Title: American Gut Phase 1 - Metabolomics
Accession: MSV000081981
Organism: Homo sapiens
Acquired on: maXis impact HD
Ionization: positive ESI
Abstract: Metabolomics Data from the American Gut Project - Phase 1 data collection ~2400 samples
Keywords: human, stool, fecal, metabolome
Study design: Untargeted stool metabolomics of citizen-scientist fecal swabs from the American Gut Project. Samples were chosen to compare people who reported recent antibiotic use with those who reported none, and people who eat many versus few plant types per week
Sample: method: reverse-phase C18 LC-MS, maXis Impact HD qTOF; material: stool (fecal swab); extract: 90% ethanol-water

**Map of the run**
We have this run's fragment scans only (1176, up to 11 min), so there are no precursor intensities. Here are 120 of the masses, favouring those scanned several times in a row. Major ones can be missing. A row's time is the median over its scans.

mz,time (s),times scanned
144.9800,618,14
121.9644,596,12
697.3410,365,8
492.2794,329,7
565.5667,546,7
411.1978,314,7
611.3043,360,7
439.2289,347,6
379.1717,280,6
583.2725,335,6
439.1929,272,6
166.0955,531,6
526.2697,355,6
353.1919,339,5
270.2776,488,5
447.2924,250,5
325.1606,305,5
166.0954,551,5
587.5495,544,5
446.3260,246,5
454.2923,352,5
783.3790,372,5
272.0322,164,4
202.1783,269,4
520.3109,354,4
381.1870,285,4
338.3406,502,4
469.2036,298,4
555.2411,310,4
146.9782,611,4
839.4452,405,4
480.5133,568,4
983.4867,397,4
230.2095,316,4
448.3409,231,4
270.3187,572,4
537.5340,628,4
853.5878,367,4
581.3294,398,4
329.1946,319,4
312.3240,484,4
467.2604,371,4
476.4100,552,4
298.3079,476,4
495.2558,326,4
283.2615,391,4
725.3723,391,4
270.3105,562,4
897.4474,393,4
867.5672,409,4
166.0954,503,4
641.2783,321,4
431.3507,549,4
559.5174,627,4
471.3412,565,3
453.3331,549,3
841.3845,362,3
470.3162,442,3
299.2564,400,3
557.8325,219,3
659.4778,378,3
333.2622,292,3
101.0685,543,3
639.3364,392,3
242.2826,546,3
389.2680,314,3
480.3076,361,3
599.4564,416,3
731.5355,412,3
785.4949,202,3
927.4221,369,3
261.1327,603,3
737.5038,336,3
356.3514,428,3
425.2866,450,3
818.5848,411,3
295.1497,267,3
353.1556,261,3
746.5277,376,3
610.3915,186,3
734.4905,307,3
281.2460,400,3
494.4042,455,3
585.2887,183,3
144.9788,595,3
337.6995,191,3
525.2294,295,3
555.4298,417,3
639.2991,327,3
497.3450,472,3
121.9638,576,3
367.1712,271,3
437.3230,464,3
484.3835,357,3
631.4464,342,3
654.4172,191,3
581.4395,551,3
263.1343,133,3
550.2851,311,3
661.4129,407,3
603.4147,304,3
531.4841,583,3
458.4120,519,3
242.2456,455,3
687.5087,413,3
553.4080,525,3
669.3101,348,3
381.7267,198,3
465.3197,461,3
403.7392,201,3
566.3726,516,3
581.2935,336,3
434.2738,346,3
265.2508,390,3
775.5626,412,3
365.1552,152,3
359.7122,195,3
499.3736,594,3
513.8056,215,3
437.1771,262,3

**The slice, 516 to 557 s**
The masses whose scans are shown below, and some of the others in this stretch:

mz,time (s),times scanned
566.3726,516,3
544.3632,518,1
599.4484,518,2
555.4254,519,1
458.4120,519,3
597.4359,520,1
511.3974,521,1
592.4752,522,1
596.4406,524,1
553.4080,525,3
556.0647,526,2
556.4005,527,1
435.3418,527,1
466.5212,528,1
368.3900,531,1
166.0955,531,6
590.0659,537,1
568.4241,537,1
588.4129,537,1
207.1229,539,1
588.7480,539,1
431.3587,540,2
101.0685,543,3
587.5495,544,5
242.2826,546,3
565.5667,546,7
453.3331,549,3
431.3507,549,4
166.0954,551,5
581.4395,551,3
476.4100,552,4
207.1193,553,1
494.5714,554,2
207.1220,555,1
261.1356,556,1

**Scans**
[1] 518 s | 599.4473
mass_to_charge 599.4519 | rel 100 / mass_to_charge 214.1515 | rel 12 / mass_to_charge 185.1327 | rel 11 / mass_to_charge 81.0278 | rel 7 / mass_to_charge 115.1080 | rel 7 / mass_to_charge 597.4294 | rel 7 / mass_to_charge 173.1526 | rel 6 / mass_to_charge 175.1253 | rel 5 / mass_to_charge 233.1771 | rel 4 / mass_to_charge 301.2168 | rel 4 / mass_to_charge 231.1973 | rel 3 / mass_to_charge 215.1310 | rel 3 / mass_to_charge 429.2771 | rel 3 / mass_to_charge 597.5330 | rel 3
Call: Best ion formula, uncertain: C32H64NaO8+. This ion alone may not settle the call.

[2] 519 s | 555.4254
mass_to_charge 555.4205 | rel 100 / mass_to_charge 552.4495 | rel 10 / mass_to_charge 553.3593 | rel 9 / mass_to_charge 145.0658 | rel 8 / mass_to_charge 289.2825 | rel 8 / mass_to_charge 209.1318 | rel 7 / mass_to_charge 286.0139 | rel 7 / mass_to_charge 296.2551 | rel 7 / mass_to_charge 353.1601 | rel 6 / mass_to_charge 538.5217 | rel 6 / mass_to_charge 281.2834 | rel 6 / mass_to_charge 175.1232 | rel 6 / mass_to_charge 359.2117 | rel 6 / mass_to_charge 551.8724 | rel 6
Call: Best ion formula, uncertain: C30H60NaO7+. A better scan would help confirm this.

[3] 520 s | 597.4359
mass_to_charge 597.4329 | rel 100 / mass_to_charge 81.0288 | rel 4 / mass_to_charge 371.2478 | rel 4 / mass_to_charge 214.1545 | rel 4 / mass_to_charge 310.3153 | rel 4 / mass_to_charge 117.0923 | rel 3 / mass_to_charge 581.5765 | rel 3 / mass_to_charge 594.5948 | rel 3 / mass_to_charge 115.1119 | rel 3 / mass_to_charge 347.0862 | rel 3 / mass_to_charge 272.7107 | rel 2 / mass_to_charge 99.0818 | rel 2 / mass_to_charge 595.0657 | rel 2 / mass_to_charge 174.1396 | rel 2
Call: Best ion formula, uncertain: C32H62NaO8+. This ion alone may not settle the call.

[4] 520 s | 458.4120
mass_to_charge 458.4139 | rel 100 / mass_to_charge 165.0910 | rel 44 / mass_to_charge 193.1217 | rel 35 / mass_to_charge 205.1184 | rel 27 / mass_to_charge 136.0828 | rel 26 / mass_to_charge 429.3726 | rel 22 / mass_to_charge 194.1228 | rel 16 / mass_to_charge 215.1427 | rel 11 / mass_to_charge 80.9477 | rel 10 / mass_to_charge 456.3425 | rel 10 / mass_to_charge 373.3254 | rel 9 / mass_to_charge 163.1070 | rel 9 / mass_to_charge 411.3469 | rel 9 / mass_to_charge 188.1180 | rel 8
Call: Fragments with one fitting formula: 163.1070 C6H15N2O3+. No formula scored well. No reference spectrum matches.

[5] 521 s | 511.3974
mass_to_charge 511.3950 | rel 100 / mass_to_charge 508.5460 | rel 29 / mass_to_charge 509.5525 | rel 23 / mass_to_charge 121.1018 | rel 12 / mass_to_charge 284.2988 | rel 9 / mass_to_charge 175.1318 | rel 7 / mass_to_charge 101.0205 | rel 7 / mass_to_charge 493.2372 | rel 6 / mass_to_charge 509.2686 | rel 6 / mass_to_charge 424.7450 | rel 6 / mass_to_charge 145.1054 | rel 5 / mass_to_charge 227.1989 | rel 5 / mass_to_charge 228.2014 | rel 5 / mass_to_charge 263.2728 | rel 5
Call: Best ion formula, uncertain: C28H56NaO6+. A better scan would help confirm this.

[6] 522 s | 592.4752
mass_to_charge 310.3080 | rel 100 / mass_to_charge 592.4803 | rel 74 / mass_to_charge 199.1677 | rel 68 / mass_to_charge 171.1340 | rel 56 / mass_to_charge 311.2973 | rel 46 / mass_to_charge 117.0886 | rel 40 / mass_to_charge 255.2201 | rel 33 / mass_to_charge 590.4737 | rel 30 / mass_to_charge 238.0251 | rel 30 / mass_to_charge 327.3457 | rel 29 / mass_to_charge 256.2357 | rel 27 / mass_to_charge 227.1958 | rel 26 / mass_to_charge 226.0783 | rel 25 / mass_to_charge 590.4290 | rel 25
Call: Best ion formula, uncertain: C32H66NO8+. A better scan would help confirm this.

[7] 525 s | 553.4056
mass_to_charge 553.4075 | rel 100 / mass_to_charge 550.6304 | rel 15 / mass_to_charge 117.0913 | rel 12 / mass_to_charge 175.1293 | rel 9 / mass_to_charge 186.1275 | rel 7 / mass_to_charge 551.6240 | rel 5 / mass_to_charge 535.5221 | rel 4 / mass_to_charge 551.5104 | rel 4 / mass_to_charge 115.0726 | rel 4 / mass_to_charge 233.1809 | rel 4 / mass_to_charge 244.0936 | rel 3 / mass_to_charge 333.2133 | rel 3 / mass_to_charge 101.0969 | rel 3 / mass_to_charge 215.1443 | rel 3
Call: Best ion formula, uncertain: C30H58NaO7+. A better scan would help confirm this.

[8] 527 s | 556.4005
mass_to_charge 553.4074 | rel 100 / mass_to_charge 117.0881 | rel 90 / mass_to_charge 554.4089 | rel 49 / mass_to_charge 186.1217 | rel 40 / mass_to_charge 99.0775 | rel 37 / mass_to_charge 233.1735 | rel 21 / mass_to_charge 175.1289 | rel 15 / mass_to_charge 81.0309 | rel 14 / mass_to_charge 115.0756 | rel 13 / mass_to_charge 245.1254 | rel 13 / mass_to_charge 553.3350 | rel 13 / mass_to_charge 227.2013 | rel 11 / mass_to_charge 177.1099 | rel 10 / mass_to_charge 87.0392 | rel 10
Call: Fragments with one fitting formula: 115.0756 C6H11O2+. No formula scored well. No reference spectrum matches.

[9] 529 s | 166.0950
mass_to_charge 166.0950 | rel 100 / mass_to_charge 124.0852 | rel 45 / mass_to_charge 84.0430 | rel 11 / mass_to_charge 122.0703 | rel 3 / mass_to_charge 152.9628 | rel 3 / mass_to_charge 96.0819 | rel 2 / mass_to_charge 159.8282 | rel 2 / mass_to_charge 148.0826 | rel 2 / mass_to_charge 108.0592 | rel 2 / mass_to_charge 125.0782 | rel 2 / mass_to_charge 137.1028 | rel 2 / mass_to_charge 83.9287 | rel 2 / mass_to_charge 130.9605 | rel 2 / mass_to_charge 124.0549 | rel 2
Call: Ion C6H13N3NaO+, likely [M+Na]+ of C6H13N3O; structure open. A better scan would help confirm this.
Peak assignments:
  124.0852: C4H11N3Na+ loss of C2H2O
  166.0950: precursor

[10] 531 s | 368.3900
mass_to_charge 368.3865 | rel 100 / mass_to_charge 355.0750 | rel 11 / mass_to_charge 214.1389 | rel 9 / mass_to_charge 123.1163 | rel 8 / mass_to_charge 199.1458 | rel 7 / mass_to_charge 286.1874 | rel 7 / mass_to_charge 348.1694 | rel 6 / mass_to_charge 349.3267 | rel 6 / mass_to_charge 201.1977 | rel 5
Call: Best ion formula, uncertain: C24H50NO+. A better scan would help confirm this.

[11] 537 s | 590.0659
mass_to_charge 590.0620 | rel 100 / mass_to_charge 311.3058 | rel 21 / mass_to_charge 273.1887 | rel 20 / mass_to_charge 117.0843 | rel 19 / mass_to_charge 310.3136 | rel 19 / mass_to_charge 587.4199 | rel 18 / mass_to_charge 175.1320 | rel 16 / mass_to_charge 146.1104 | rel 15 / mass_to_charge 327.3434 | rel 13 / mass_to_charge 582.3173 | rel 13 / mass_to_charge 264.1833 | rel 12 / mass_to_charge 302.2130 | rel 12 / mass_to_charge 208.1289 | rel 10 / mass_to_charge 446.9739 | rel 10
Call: Reads as inorganic or metal-containing ion. A better scan would help confirm this.

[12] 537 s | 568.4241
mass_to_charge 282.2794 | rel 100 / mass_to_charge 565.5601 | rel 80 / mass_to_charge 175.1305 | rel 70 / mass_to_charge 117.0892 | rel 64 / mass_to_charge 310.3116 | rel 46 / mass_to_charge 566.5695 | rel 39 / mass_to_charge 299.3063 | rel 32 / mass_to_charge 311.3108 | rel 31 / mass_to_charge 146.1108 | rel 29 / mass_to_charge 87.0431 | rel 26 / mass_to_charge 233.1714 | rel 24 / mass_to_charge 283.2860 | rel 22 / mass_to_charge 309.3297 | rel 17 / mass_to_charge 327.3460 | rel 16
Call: Fragments with one fitting formula: 87.0431 C4H7O2+. No formula scored well. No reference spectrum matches.

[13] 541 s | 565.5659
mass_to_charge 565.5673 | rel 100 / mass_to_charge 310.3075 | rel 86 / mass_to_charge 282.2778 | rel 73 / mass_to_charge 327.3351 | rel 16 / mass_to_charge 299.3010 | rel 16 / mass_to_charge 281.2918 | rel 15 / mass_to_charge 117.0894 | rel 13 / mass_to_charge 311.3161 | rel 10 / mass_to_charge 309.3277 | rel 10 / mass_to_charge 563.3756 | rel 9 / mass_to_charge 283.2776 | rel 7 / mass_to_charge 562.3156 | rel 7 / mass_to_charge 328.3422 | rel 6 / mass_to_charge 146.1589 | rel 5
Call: Best ion formula, uncertain: C36H73N2O2+. A better scan would help confirm this.

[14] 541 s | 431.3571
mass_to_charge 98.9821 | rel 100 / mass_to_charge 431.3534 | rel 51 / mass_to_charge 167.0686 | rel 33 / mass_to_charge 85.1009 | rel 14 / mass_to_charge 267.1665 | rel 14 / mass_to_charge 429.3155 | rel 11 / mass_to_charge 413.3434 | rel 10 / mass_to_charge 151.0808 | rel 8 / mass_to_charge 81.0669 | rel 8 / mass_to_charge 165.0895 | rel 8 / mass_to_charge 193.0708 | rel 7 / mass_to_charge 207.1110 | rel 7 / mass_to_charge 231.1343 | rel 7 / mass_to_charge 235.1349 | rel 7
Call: Fragments with one fitting formula: 85.1009 C6H13+. No formula scored well. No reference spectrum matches.

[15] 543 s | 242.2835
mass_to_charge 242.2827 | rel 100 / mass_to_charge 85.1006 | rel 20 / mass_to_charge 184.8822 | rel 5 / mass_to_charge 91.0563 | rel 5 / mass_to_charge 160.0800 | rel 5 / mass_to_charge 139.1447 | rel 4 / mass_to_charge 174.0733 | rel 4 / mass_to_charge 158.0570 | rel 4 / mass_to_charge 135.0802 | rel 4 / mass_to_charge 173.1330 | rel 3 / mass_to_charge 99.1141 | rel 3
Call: Composition C16H36N+; not identified further.

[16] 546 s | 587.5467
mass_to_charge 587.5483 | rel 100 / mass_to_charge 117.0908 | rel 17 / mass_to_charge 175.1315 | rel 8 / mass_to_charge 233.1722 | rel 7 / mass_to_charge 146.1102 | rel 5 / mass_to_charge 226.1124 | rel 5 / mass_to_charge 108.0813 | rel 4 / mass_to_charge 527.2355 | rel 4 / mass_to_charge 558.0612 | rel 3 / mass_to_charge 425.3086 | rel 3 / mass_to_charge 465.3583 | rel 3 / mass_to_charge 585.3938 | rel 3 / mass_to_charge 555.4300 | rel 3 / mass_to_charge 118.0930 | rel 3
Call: Best ion formula, uncertain: C36H72N2NaO2+. This ion alone may not settle the call.

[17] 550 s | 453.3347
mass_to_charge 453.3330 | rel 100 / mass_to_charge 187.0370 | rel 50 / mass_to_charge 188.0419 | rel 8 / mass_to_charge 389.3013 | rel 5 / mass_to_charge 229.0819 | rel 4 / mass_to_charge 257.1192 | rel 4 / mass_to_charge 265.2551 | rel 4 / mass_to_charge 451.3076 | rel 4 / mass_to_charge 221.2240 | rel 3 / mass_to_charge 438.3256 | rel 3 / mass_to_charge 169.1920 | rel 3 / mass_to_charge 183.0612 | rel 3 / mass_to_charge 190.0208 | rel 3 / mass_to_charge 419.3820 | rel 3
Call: Best ion formula, uncertain: C30H45O3+. A better scan would help confirm this.

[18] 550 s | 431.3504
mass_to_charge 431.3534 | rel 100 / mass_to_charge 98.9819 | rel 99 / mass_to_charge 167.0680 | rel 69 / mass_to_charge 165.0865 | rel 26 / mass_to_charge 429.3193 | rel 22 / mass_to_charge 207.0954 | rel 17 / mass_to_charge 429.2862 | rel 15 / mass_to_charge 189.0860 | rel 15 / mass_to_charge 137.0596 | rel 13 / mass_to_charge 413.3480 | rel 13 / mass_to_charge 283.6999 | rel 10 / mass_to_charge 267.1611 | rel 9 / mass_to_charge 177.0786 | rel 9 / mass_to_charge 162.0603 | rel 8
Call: Best ion formula, uncertain: C28H47O3+. A better scan would help confirm this. Some main peaks are unassigned, so the spectrum may be mixed.

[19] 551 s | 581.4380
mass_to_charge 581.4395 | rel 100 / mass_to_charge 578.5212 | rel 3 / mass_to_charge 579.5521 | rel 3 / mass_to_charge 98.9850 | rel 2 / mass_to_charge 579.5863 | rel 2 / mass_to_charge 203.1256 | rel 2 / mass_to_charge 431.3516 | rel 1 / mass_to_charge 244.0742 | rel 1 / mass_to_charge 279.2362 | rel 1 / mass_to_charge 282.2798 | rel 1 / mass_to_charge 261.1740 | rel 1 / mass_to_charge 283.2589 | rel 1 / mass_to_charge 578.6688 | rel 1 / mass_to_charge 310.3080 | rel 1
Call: Best ion formula, uncertain: C32H62NaO7+. This ion alone may not settle the call.

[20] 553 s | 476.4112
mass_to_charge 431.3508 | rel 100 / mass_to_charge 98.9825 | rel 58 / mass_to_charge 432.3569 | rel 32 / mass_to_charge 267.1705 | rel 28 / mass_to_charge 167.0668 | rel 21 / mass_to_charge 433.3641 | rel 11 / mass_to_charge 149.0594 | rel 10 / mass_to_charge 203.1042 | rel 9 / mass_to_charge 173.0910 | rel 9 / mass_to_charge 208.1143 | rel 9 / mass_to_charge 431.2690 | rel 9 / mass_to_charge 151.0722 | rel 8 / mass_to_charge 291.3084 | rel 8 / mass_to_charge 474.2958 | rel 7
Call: Best ion formula, uncertain: C30H54NO3+. A better scan would help confirm this.

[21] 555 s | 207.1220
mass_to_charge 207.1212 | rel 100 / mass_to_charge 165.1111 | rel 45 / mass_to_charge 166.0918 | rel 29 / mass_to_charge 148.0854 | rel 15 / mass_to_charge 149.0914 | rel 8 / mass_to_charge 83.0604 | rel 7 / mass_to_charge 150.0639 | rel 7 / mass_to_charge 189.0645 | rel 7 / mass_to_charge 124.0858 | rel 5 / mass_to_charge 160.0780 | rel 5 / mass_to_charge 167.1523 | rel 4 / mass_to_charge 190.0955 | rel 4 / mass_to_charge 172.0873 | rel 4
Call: Mass differences fit C2H2O to 165.1111. Fragments with one fitting formula: 149.0914 C5H13N2O3+, 124.0858 C6H10N3+, 83.0604 C4H7N2+. No formula scored well. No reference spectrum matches.

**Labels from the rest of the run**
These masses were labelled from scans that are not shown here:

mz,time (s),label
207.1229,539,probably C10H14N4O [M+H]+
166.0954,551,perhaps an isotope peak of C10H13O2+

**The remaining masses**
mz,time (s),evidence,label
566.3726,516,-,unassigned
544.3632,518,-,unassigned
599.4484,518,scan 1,tentatively C32H64NaO8+
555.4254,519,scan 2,tentatively C30H60NaO7+
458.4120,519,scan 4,unassigned
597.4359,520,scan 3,tentatively C32H62NaO8+
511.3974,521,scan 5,tentatively C28H56NaO6+
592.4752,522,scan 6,tentatively C32H66NO8+
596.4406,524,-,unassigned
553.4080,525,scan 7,tentatively C30H58NaO7+
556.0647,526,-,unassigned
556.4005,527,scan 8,unassigned
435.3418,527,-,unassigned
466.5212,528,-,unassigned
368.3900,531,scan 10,tentatively C24H50NO+
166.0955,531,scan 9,probably C6H13N3O [M+Na]+
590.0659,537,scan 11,probably an inorganic or metal-containing ion
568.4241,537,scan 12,unassigned
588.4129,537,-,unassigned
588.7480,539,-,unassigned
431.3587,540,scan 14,unassigned
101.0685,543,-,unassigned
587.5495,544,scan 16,tentatively C36H72N2NaO2+
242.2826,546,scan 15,probably C16H36N+
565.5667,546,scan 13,tentatively C36H73N2O2+
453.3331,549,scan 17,tentatively C30H45O3+
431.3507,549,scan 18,tentatively C28H47O3+ (the spectrum may be mixed)
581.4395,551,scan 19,tentatively C32H62NaO7+
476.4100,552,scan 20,tentatively C30H54NO3+
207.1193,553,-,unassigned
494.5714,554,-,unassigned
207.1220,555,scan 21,unassigned
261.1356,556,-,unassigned